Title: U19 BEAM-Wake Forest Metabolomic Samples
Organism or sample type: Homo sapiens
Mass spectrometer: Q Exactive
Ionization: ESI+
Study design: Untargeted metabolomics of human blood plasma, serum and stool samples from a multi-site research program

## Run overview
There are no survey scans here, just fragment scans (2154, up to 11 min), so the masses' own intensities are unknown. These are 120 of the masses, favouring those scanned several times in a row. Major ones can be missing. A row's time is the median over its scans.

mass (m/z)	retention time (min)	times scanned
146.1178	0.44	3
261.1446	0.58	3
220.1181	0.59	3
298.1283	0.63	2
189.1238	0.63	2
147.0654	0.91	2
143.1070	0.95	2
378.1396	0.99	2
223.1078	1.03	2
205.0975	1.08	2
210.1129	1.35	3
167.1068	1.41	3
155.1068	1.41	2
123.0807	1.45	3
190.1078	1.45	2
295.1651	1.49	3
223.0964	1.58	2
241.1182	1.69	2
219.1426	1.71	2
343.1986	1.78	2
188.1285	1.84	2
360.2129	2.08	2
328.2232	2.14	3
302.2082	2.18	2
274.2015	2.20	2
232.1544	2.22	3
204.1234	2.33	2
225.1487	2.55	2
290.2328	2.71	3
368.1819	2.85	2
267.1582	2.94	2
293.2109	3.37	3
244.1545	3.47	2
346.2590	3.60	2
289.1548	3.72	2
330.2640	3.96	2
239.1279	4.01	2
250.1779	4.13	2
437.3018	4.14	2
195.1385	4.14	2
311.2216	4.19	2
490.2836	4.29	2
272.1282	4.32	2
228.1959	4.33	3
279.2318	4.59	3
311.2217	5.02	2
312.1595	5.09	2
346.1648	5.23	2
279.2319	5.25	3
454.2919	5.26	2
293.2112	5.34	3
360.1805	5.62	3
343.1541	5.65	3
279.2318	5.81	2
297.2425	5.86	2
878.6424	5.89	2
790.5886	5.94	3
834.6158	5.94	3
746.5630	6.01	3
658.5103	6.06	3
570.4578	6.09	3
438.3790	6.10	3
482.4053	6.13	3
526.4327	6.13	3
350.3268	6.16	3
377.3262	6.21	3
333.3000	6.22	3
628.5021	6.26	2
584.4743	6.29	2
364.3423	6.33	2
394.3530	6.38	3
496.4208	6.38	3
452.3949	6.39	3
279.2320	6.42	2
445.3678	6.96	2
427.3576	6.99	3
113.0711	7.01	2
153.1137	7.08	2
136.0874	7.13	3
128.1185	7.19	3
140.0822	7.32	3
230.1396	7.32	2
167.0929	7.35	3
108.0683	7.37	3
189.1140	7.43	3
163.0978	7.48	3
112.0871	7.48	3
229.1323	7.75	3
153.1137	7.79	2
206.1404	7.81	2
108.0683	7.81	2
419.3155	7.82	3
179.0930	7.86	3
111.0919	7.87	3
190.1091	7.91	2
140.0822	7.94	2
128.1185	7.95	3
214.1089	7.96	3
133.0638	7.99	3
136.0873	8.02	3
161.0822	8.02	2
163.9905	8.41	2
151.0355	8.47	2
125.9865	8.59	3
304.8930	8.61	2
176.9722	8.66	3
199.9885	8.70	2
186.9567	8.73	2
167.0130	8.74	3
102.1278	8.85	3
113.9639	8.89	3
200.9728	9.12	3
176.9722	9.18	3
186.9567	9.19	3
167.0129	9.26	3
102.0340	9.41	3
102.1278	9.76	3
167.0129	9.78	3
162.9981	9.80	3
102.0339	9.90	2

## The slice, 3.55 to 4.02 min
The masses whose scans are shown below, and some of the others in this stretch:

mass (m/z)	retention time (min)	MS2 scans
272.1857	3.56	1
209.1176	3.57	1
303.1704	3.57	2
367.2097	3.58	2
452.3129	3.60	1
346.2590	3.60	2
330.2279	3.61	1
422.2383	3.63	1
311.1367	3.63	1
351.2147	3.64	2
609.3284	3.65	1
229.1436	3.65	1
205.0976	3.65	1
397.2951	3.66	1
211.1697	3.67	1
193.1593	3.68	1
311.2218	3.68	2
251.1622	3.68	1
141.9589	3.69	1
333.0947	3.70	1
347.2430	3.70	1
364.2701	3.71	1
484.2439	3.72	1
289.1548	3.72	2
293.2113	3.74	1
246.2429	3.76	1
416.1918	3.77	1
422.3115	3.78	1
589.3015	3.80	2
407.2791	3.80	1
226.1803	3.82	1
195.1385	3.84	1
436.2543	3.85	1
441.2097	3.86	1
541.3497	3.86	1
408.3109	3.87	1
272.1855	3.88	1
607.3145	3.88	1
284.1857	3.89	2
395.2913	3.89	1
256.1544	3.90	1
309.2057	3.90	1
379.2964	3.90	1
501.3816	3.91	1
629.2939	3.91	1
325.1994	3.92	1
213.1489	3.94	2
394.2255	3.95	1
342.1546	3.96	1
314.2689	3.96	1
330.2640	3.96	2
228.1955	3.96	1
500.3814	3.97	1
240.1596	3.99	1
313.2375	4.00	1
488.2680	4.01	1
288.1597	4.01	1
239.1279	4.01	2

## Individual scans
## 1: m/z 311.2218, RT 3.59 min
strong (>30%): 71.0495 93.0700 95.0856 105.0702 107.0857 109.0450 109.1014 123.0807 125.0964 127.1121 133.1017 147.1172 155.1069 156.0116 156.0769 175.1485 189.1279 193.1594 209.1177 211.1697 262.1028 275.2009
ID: Composition C18H31O4+; not identified further. Estimated probability 1.00.
Peak formulas, by exact mass: 275.2009 C18H27O2+ loss of 2 H2O | 211.1697 C13H23O2+ loss of C5H8O2 | 209.1177 C12H17O3+ loss of C6H14O | 193.1594 C13H21O+ loss of C5H10O3 | 175.1485 C13H19+ loss of C5H12O4 | 155.1069 C9H15O2+ loss of C9H16O2 | 147.1172 C11H15+ loss of C7H16O4 | 133.1017 C10H13+ loss of C8H18O4 | 127.1121 C8H15O+ loss of C10H16O3 | 125.0964 C8H13O+ loss of C10H18O3 | 123.0807 C8H11O+ loss of C10H20O3 | 109.1014 C8H13+ | 107.0857 C8H11+ | 105.0702 C8H9+ | 95.0856 C7H11+ | 93.0700 C7H9+ | 71.0495 C4H7O+

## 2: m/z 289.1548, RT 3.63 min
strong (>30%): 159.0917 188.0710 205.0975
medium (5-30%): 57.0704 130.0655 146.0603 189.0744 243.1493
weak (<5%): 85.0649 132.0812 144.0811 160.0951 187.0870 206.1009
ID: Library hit: Trp-C5:0; C16H20N2O3; [M+H]+; CCCCC(=O)NC(Cc1c[nH]c2ccccc12)C(=O)O. Stereochemistry is not determined.
Peak formulas, by exact mass: 243.1493 C15H19N2O+ loss of CH2O2 | 205.0975 C11H13N2O2+ from *NC(Cc1c[nH]c2ccccc12)C(=O)O | 188.0710 C11H10NO2+ from *C(Cc1c[nH]c2ccccc12)C(=O)O | 187.0870 C11H11N2O+ loss of C5H10O2 | 159.0917 C10H11N2+ tryptophan immonium | 146.0603 C9H8NO+ loss of C7H13NO2 | 144.0811 C10H10N+ loss of C6H11NO3 | 132.0812 C9H10N+ from *Cc1c[nH]c2ccccc12 | 130.0655 C9H8N+ indolylmethyl (quinolinium) | 85.0649 C5H9O+ from *C(=O)CCCC | 57.0704 C4H9+ from *CCCC

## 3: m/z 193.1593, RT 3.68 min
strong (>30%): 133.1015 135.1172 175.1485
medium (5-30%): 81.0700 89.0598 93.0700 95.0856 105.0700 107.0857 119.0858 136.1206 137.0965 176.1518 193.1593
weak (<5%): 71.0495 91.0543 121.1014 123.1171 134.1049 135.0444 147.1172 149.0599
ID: C13H21O+; most likely C13H20O as [M+H]+. No structure assigned. Estimated probability 0.79.
Peak formulas, by exact mass: 193.1593 C13H21O+ precursor | 175.1485 C13H19+ loss of H2O | 147.1172 C11H15+ loss of C2H6O | 137.0965 C9H13O+ loss of C4H8 | 135.1172 C10H15+ loss of C3H6O | 133.1015 C10H13+ loss of C3H8O | 119.0858 C9H11+ loss of C4H10O | 107.0857 C8H11+ loss of C5H10O | 105.0700 C8H9+ loss of C5H12O | 95.0856 C7H11+ loss of C6H10O | 93.0700 C7H9+ loss of C6H12O | 81.0700 C6H9+ loss of C7H12O
Chance of each structure for C13H20O [M+H]+: Ionone, CC(=O)C=CC1C(C)=CCCC1(C)C: 5% | 1-(3-methyl-6-prop-1-en-2-ylcyclohex-2-en-1-yl)propan-2-one, C=C(C)C1CCC(C)=CC1CC(C)=O: 5% | pseudoionone, CC(=O)C=CC=C(C)CCC=C(C)C: 4% | other: 86%

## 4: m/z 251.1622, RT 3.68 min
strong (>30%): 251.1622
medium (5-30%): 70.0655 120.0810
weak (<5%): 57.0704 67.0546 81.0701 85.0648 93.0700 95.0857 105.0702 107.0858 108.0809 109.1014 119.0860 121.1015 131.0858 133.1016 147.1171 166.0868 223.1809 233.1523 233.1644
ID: Precursor loses H2O to 233.1523. Small ions: 109.1014 C8H13+, 95.0857 C7H11+, 85.0648 C5H9O+, 81.0701 C6H9+, 70.0655 C4H8N+, 67.0546 C5H7+, 57.0704 C4H9+. Possible markers: 70.0655 (proline immonium). No formula scored well. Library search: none.

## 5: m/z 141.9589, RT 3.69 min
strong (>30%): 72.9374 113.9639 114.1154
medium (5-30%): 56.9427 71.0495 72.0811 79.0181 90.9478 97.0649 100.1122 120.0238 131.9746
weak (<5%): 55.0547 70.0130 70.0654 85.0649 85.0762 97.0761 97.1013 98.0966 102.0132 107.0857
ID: Reads as inorganic or metal-containing ion. Estimated probability 0.80.

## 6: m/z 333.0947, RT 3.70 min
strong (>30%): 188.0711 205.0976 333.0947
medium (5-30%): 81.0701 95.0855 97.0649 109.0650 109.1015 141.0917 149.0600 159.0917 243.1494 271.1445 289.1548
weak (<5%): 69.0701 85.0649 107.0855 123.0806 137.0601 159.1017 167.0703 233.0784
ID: Small ions: 159.1017 C8H15O3+, 159.0917 C10H11N2+, 141.0917 C8H13O2+, 137.0601 C8H9O2+, 123.0806 C8H11O+, 109.1015 C8H13+, 109.0650 C7H9O+, 107.0855 C8H11+, 97.0649 C6H9O+, 95.0855 C7H11+, 85.0649 C5H9O+, 81.0701 C6H9+, 69.0701 C5H9+. Possible markers: 159.0917 (tryptophan immonium). Formula candidates: C13H13N6O5+ 0.09. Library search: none.

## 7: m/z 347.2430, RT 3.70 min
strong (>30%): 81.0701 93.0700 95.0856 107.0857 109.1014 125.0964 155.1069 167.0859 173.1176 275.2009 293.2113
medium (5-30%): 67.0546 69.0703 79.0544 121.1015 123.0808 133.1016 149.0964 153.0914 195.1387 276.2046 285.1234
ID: Best ion formula, uncertain: C18H35O6+. Estimated probability 0.62.
Peak formulas, by exact mass: 293.2113 C18H29O3+ loss of 3 H2O | 275.2009 C18H27O2+ | 173.1176 C9H17O3+ loss of C9H18O3 | 167.0859 C13H11+ | 155.1069 C9H15O2+ loss of C9H20O4 | 153.0914 C9H13O2+ | 149.0964 C10H13O+ | 133.1016 C10H13+ | 125.0964 C8H13O+ | 123.0808 C8H11O+ | 121.1015 C9H13+ | 109.1014 C8H13+ | 107.0857 C8H11+ | 95.0856 C7H11+ | 93.0700 C7H9+ | 81.0701 C6H9+ | 79.0544 C6H7+ | 69.0703 C5H9+ | 67.0546 C5H7+
Chance of each structure for C18H34O6 [M+H]+: Phloionic acid, O=C(O)CCCCCCCC(O)C(O)CCCCCCCC(=O)O: 32% | other: 68%

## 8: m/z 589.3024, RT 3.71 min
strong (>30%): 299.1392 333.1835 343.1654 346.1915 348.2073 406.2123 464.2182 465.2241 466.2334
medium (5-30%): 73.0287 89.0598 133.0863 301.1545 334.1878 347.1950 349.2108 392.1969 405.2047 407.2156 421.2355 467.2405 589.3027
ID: C33H41N4O6+; most likely C33H40N4O6 as [M+H]+. No structure assigned. Estimated probability 0.74. Class: Tetrapyrroles and derivatives.
Peak formulas, by exact mass: 589.3027 C33H41N4O6+ precursor | 466.2334 C26H32N3O5+ loss of C7H9NO | 464.2182 C26H30N3O5+ loss of C7H11NO | 421.2355 C25H31N3O3+• | 406.2123 C24H28N3O3+ loss of C9H13NO3 | 405.2047 C24H27N3O3+• | 392.1969 C23H26N3O3+ loss of C10H15NO3 | 348.2073 C22H26N3O+ | 346.1915 C22H24N3O+ | 343.1654 C19H23N2O4+ | 333.1835 C21H23N3O+• | 301.1545 C17H21N2O3+ | 299.1392 C17H19N2O3+ | 73.0287 C3H5O2+
Chance of each structure for C33H40N4O6 [M+H]+: CC=C1C(=CC2=NC(=Cc3[nH]c(CC4NC(=O)C(CC)=C4C)c(C)c3CCC(=O)O)C(CCC(=O)O)=C2C)NC(=O)C1C (in silico): 10% | other: 90%

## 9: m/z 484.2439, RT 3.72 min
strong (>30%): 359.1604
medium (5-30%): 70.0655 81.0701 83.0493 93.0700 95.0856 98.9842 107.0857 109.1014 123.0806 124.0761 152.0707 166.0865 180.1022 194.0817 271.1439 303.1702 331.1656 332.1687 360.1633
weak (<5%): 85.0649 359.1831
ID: C26H34N3O6+; most likely C26H33N3O6 as [M+H]+. No structure assigned. Estimated probability 0.90. Class: Tetrapyrroles and derivatives.
Peak formulas, by exact mass: 359.1604 C19H23N2O5+ loss of C7H11NO | 331.1656 C18H23N2O4+ loss of C8H11NO2 | 303.1702 C17H23N2O3+ loss of C9H11NO3 | 271.1439 C16H19N2O2+ | 194.0817 C10H12NO3+ | 180.1022 C10H14NO2+ | 166.0865 C9H12NO2+ | 152.0707 C8H10NO2+ | 124.0761 C7H10NO+ | 123.0806 C8H11O+ | 109.1014 C8H13+ | 107.0857 C8H11+ | 95.0856 C7H11+ | 93.0700 C7H9+ | 85.0649 C5H9O+ | 83.0493 C5H7O+ | 81.0701 C6H9+ | 70.0655 C4H8N+

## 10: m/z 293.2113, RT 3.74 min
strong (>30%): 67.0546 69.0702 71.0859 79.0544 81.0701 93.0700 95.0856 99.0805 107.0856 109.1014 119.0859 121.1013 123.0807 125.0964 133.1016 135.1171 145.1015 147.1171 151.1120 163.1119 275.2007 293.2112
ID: Composition C18H29O3+; not identified further. Estimated probability 1.00. Class: Fatty Acyls.
Peak formulas, by exact mass: 293.2112 C18H29O3+ precursor | 275.2007 C18H27O2+ loss of H2O | 163.1119 C11H15O+ loss of C7H14O2 | 151.1120 C10H15O+ loss of C8H14O2 | 147.1171 C11H15+ loss of C7H14O3 | 145.1015 C11H13+ loss of C7H16O3 | 135.1171 C10H15+ loss of C8H14O3 | 133.1016 C10H13+ loss of C8H16O3 | 125.0964 C8H13O+ loss of C10H16O2 | 123.0807 C8H11O+ loss of C10H18O2 | 121.1013 C9H13+ loss of C9H16O3 | 119.0859 C9H11+ loss of C9H18O3 | 109.1014 C8H13+ loss of C10H16O3 | 107.0856 C8H11+ loss of C10H18O3 | 99.0805 C6H11O+ loss of C12H18O2 | 95.0856 C7H11+ loss of C11H18O3 | 93.0700 C7H9+ | 81.0701 C6H9+ | 79.0544 C6H7+ | 71.0859 C5H11+ | 69.0702 C5H9+ | 67.0546 C5H7+

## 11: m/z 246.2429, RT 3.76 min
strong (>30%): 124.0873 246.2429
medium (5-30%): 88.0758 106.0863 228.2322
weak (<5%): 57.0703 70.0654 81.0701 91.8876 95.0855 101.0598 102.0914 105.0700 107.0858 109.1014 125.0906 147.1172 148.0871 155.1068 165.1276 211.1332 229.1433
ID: Composition C14H32NO2+; not identified further.

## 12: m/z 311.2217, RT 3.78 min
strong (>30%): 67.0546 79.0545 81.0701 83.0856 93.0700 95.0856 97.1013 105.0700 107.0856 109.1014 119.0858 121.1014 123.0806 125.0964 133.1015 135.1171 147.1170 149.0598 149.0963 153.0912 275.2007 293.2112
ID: Composition C18H31O4+; not identified further. Estimated probability 1.00.
Peak formulas, by exact mass: 293.2112 C18H29O3+ loss of H2O | 275.2007 C18H27O2+ loss of 2 H2O | 153.0912 C9H13O2+ loss of C9H18O2 | 149.0963 C10H13O+ loss of C8H18O3 | 149.0598 C9H9O2+ | 147.1170 C11H15+ loss of C7H16O4 | 135.1171 C10H15+ loss of C8H16O4 | 133.1015 C10H13+ loss of C8H18O4 | 125.0964 C8H13O+ loss of C10H18O3 | 123.0806 C8H11O+ loss of C10H20O3 | 121.1014 C9H13+ loss of C9H18O4 | 119.0858 C9H11+ loss of C9H20O4 | 109.1014 C8H13+ | 107.0856 C8H11+ | 105.0700 C8H9+ | 97.1013 C7H13+ | 95.0856 C7H11+ | 93.0700 C7H9+ | 83.0856 C6H11+ | 81.0701 C6H9+ | 79.0545 C6H7+ | 67.0546 C5H7+

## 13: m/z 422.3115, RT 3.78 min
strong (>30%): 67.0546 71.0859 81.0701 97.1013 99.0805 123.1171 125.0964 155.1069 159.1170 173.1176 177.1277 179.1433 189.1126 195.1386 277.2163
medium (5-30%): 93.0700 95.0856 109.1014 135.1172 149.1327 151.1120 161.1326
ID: Likely the lipid MG 18:1;O3 (C21H40O7, [M+NH4]+). Estimated probability 0.84.
Peak formulas, by exact mass: 277.2163 C18H29O2+ | 195.1386 C12H19O2+ | 189.1126 C9H17O4+ | 179.1433 C12H19O+ | 177.1277 C12H17O+ | 173.1176 C9H17O3+ | 161.1326 C12H17+ | 159.1170 C12H15+ | 155.1069 C9H15O2+ | 151.1120 C10H15O+ | 149.1327 C11H17+ | 135.1172 C10H15+ | 125.0964 C8H13O+ | 123.1171 C9H15+ | 109.1014 C8H13+ | 99.0805 C6H11O+ | 97.1013 C7H13+ | 95.0856 C7H11+ | 93.0700 C7H9+ | 81.0701 C6H9+ | 71.0859 C5H11+ | 67.0546 C5H7+

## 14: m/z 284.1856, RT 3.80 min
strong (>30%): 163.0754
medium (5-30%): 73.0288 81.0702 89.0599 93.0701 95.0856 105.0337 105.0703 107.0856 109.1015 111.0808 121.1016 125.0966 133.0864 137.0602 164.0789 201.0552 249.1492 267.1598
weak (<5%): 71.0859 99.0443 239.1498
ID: C15H26NO4+; most likely C15H22O4 as [M+NH4]+. No structure assigned. Much of the strong signal is not assigned to this ion.

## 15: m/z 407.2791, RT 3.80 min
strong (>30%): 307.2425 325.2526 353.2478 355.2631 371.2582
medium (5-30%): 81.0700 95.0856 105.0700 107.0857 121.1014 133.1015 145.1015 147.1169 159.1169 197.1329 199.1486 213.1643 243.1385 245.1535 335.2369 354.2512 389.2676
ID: Precursor loses 2 H2O to 371.2582, 3 H2O to 353.2478. Small ions: 159.1169 C12H15+, 147.1169 C11H15+, 145.1015 C11H13+, 133.1015 C10H13+, 121.1014 C9H13+, 107.0857 C8H11+, 105.0700 C8H9+, 95.0856 C7H11+, 81.0700 C6H9+. No formula scored well. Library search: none.

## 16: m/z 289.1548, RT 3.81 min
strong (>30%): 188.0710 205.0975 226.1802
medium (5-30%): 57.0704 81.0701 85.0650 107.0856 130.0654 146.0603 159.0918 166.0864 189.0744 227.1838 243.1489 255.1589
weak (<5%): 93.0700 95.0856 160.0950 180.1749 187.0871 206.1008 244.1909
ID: [M+H]+ of C16H20N2O3; probably Trp-C5:0, CCCCC(=O)NC(Cc1c[nH]c2ccccc12)C(=O)O or a near isomer. Estimated probability 0.84. Class: Carboxylic acids and derivatives.
Peak formulas, by exact mass: 243.1489 C15H19N2O+ loss of CH2O2 | 205.0975 C11H13N2O2+ loss of C5H8O | 188.0710 C11H10NO2+ loss of C5H11NO | 187.0871 C11H11N2O+ loss of C5H10O2 | 166.0864 C9H12NO2+ loss of C7H9NO | 159.0918 C10H11N2+ loss of C6H10O3 | 146.0603 C9H8NO+ loss of C7H13NO2 | 130.0654 C9H8N+ loss of C7H13NO3 | 107.0856 C8H11+ loss of C8H10N2O3 | 95.0856 C7H11+ loss of C9H10N2O3 | 93.0700 C7H9+ loss of C9H12N2O3 | 85.0650 C5H9O+ | 81.0701 C6H9+ | 57.0704 C4H9+
Chance of each structure for C16H20N2O3 [M+H]+: Trp-C5:0, CCCCC(=O)NC(Cc1c[nH]c2ccccc12)C(=O)O: 18% | 3-(1H-indol-3-yl)-2-(3-methylbutanoylamino)propanoic acid, CC(C)CC(=O)NC(Cc1c[nH]c2ccccc12)C(=O)O (in silico): 9% | N-(2-methylbutanoyl)-tryptophan, CCC(C)C(=O)NC(Cc1c[nH]c2ccccc12)C(=O)O: 5% | other: 68%

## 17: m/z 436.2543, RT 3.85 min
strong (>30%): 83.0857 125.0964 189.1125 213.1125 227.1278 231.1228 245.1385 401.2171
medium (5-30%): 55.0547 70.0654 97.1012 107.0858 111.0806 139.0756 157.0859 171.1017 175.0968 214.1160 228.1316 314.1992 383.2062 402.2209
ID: Best ion formula, uncertain: C20H38NO9+.
Peak formulas, by exact mass: 401.2171 C20H33O8+ loss of H2O + NH3 | 383.2062 C20H31O7+ loss of 2 H2O + NH3 | 245.1385 C12H21O5+ loss of C8H17NO4 | 231.1228 C11H19O5+ | 227.1278 C12H19O4+ | 213.1125 C11H17O4+ | 189.1125 C9H17O4+ | 175.0968 C8H15O4+ | 171.1017 C9H15O3+ | 157.0859 C8H13O3+ | 139.0756 C8H11O2+ | 125.0964 C8H13O+ | 111.0806 C7H11O+ | 107.0858 C8H11+ | 97.1012 C7H13+ | 83.0857 C6H11+ | 55.0547 C4H7+

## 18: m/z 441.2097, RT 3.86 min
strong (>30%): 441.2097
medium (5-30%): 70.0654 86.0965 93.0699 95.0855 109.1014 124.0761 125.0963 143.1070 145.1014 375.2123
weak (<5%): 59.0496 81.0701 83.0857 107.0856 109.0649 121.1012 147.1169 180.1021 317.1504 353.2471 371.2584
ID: Small ions: 147.1169 C11H15+, 145.1014 C11H13+, 143.1070 C8H15O2+, 125.0963 C8H13O+, 124.0761 C7H10NO+, 121.1012 C9H13+, 109.1014 C8H13+, 109.0649 C7H9O+, 107.0856 C8H11+, 95.0855 C7H11+, 93.0699 C7H9+, 86.0965 C5H12N+, 83.0857 C6H11+, 81.0701 C6H9+, 70.0654 C4H8N+, 59.0496 C3H7O+. Possible markers: 86.0965 (leucine or isoleucine immonium), 70.0654 (proline immonium). No formula scored well. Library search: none.

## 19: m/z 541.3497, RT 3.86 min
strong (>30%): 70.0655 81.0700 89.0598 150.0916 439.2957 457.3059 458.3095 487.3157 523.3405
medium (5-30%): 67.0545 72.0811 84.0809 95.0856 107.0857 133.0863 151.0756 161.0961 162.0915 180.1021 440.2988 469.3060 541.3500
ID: Best ion formula, uncertain: C28H49N2O8+. Estimated probability 0.59.
Peak formulas, by exact mass: 541.3500 C28H49N2O8+ precursor | 487.3157 C25H45NO8+• | 469.3060 C28H41N2O4+ | 457.3059 C27H41N2O4+ | 439.2957 C27H39N2O3+ | 180.1021 C10H14NO2+ | 162.0915 C10H12NO+ | 161.0961 C11H13O+ | 151.0756 C9H11O2+ | 150.0916 C9H12NO+ | 107.0857 C8H11+ | 95.0856 C7H11+ | 84.0809 C5H10N+ | 81.0700 C6H9+ | 72.0811 C4H10N+ | 70.0655 C4H8N+ | 67.0545 C5H7+

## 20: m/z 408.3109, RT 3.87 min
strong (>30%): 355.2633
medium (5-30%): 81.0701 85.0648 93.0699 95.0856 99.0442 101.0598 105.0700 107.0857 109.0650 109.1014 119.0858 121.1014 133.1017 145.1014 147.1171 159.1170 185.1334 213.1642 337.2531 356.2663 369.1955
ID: [M+NH4]+ of C24H38O4; a weak lead is 7alpha-hydroxy-3-oxo-5beta-cholan-24-oate, CC(CCC(=O)O)C1CCC2C3C(O)CC4CC(=O)CCC4(C)C3CCC12C or something close to it. Estimated probability 0.66. Class: Steroids and steroid derivatives.
Peak formulas, by exact mass: 355.2633 C24H35O2+ loss of 2 H2O + NH3 | 337.2531 C24H33O+ | 213.1642 C16H21+ | 185.1334 C14H17+ | 159.1170 C12H15+ | 147.1171 C11H15+ | 145.1014 C11H13+ | 133.1017 C10H13+ | 121.1014 C9H13+ | 119.0858 C9H11+ | 109.1014 C8H13+ | 109.0650 C7H9O+ | 107.0857 C8H11+ | 105.0700 C8H9+ | 101.0598 C5H9O2+ | 99.0442 C5H7O2+ | 95.0856 C7H11+ | 93.0699 C7H9+ | 85.0648 C5H9O+ | 81.0701 C6H9+

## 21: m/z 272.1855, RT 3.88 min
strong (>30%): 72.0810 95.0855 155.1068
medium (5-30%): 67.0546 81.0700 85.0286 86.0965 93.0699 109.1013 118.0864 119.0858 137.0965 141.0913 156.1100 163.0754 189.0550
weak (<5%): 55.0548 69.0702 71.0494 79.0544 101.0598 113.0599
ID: C14H26NO4+; most likely C14H25NO4 as [M+H]+. No structure assigned. Estimated probability 0.94. Class: Carboxylic acids and derivatives.
Peak formulas, by exact mass: 155.1068 C9H15O2+ loss of C5H11NO2 | 141.0913 C8H13O2+ loss of C6H13NO2 | 137.0965 C9H13O+ loss of C5H13NO3 | 119.0858 C9H11+ | 118.0864 C5H12NO2+ loss of C9H14O2 | 113.0599 C6H9O2+ loss of C8H17NO2 | 109.1013 C8H13+ loss of C6H13NO4 | 95.0855 C7H11+ loss of C7H15NO4 | 93.0699 C7H9+ loss of C7H17NO4 | 86.0965 C5H12N+ loss of C9H14O4 | 85.0286 C4H5O2+ loss of C10H21NO2 | 81.0700 C6H9+ loss of C8H17NO4 | 72.0810 C4H10N+ | 71.0494 C4H7O+ | 67.0546 C5H7+ | 55.0548 C4H7+

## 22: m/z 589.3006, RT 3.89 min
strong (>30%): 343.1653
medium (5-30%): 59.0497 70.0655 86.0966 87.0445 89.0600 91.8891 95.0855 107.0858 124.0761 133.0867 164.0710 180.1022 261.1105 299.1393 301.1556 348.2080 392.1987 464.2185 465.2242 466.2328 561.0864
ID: Best ion formula, uncertain: C33H41N4O6+. Estimated probability 0.79. Class: Tetrapyrroles and derivatives. This scan alone may not settle the call.
Peak formulas, by exact mass: 464.2185 C26H30N3O5+ loss of C7H11NO | 348.2080 C22H26N3O+ | 343.1653 C19H23N2O4+ | 301.1556 C17H21N2O3+ | 299.1393 C17H19N2O3+ | 180.1022 C10H14NO2+ | 164.0710 C9H10NO2+ | 124.0761 C7H10NO+ | 107.0858 C8H11+ | 95.0855 C7H11+ | 87.0445 C4H7O2+ | 86.0966 C5H12N+ | 70.0655 C4H8N+ | 59.0497 C3H7O+

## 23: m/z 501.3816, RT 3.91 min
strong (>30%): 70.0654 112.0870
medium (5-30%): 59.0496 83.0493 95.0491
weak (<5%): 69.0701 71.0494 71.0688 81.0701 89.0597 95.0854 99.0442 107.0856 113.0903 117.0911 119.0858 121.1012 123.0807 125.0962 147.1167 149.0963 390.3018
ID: Small ions: 112.0870 C5H10N3+, 95.0491 C6H7O+, 83.0493 C5H7O+, 70.0654 C4H8N+, 59.0496 C3H7O+. Possible markers: 70.0654 (proline immonium). No formula scored well. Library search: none.

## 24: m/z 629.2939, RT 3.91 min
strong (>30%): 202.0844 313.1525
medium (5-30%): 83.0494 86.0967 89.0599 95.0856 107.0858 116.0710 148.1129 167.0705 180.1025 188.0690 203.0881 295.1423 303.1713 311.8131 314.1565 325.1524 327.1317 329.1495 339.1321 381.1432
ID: Best ion formula, uncertain: C33H42N4NaO7+. This ion alone may not settle the call. Estimated probability 0.79.
Peak formulas, by exact mass: 381.1432 C19H22N2NaO5+ | 339.1321 C17H20N2NaO4+ | 329.1495 C18H21N2O4+ | 327.1317 C16H20N2NaO4+ | 325.1524 C17H22N2NaO3+ | 313.1525 C16H22N2NaO3+ | 303.1713 C17H23N2O3+ | 295.1423 C16H20N2NaO2+ | 202.0844 C10H13NNaO2+ | 188.0690 C9H11NNaO2+ | 180.1025 C10H14NO2+ | 167.0705 C9H11O3+ | 148.1129 C10H14N+ | 116.0710 C5H10NO2+ | 107.0858 C8H11+ | 95.0856 C7H11+ | 86.0967 C5H12N+ | 83.0494 C5H7O+

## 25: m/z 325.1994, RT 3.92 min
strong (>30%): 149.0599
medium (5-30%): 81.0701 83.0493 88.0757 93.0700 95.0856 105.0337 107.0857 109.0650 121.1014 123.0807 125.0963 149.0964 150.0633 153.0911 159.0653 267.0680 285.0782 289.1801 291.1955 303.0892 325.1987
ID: C16H30NaO5+; most likely C16H30O5 as [M+Na]+. No structure assigned. This ion alone may not settle the call. Estimated probability 0.74.
Peak formulas, by exact mass: 325.1987 C16H30NaO5+ precursor | 159.0653 C7H11O4+ loss of C9H19NaO | 153.0911 C9H13O2+ | 149.0964 C10H13O+ | 149.0599 C9H9O2+ | 125.0963 C8H13O+ | 123.0807 C8H11O+ | 121.1014 C9H13+ | 109.0650 C7H9O+ | 107.0857 C8H11+ | 105.0337 C7H5O+ | 95.0856 C7H11+ | 93.0700 C7H9+ | 83.0493 C5H7O+ | 81.0701 C6H9+

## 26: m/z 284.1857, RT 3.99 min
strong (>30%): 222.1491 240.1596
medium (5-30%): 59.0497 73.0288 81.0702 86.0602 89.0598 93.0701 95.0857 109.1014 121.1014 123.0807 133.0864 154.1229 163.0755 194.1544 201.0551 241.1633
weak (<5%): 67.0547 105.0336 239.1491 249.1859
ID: Composition C15H26NO4+; not identified further. Estimated probability 0.99.
Peak formulas, by exact mass: 240.1596 C13H22NO3+ loss of C2H4O | 222.1491 C13H20NO2+ loss of C2H6O2 | 194.1544 C12H20NO+ loss of C3H6O3 | 154.1229 C9H16NO+ loss of C6H10O3 | 123.0807 C8H11O+ loss of C7H15NO3 | 121.1014 C9H13+ loss of C6H13NO4 | 109.1014 C8H13+ loss of C7H13NO4 | 105.0336 C7H5O+ | 95.0857 C7H11+ loss of C8H15NO4 | 93.0701 C7H9+ loss of C8H17NO4 | 81.0702 C6H9+ | 73.0288 C3H5O2+ | 67.0547 C5H7+ | 59.0497 C3H7O+

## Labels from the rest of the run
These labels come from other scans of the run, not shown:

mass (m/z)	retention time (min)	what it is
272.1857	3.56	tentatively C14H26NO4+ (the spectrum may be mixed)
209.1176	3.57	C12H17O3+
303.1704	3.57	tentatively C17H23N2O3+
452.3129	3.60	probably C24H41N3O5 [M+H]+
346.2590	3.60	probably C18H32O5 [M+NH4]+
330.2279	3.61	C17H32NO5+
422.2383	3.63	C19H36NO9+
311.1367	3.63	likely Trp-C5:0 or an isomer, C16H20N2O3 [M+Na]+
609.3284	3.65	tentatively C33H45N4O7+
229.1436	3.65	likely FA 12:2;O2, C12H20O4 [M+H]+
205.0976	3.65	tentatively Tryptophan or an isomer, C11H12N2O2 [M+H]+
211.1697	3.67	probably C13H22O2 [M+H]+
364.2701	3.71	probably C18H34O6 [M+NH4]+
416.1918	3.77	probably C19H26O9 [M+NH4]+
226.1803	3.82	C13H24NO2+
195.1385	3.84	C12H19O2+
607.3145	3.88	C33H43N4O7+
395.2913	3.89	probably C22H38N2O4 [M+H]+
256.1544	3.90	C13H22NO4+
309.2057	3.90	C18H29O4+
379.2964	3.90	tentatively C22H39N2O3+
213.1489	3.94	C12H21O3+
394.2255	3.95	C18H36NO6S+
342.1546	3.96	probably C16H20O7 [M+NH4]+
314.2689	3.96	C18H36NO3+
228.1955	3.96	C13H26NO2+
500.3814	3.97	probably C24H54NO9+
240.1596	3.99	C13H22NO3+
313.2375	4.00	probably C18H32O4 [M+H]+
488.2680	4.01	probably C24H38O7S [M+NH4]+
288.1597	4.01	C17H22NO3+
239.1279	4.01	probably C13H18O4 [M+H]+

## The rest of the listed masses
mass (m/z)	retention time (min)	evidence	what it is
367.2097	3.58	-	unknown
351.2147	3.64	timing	probably [M+Na]+ of the molecule that gives 346.2590 (C18H32O5)
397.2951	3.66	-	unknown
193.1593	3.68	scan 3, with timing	probably [M+H-H2O]+ of the molecule that gives 211.1697 (C13H22O2)
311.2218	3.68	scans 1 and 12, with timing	probably [M+H-H2O]+ of the molecule that gives 346.2590 (C18H32O5)
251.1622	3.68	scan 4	unknown
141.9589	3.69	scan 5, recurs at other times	probably an inorganic or metal-containing ion (perhaps background, or a peak's tail)
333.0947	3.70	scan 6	unknown
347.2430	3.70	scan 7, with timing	probably [M+H]+ of the molecule that gives 364.2701 (C18H34O6)
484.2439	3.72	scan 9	probably C26H33N3O6 [M+H]+
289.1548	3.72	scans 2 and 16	putatively Trp-C5:0, C16H20N2O3 [M+H]+
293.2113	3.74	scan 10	C18H29O3+
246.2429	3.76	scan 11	probably C14H32NO2+
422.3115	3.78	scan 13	likely MG 18:1;O3, C21H40O7 [M+NH4]+
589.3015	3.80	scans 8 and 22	probably C33H40N4O6 [M+H]+
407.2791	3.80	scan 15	unknown
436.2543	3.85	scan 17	tentatively C20H38NO9+
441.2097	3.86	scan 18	unknown
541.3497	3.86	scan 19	tentatively C28H49N2O8+
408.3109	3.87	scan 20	tentatively 7alpha-hydroxy-3-oxo-5beta-cholan-24-oate or an isomer, C24H38O4 [M+NH4]+
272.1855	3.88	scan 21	probably C14H25NO4 [M+H]+
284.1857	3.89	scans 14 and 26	probably C15H22O4 [M+NH4]+ (the spectrum may be mixed)
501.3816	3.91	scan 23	unknown
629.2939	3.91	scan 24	tentatively C33H42N4NaO7+
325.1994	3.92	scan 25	probably C16H30O5 [M+Na]+
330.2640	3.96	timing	probably [M+NH4]+ of the molecule that gives 313.2375 (C18H32O4)

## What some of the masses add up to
- At 3.60 min, 3 masses probably come from one molecule, C18H32O5: 346.2590 [M+NH4]+, 351.2147 [M+Na]+ and 311.2218 [M+H-H2O]+.
- At 3.67 min, 2 masses probably come from one molecule, C13H22O2: 211.1697 [M+H]+ and 193.1593 [M+H-H2O]+.
- At 3.71 min, 2 masses probably come from one molecule, C18H34O6: 364.2701 [M+NH4]+ and 347.2430 [M+H]+.
- At 4.00 min, 2 masses probably come from one molecule, C18H32O4: 313.2375 [M+H]+ and 330.2640 [M+NH4]+.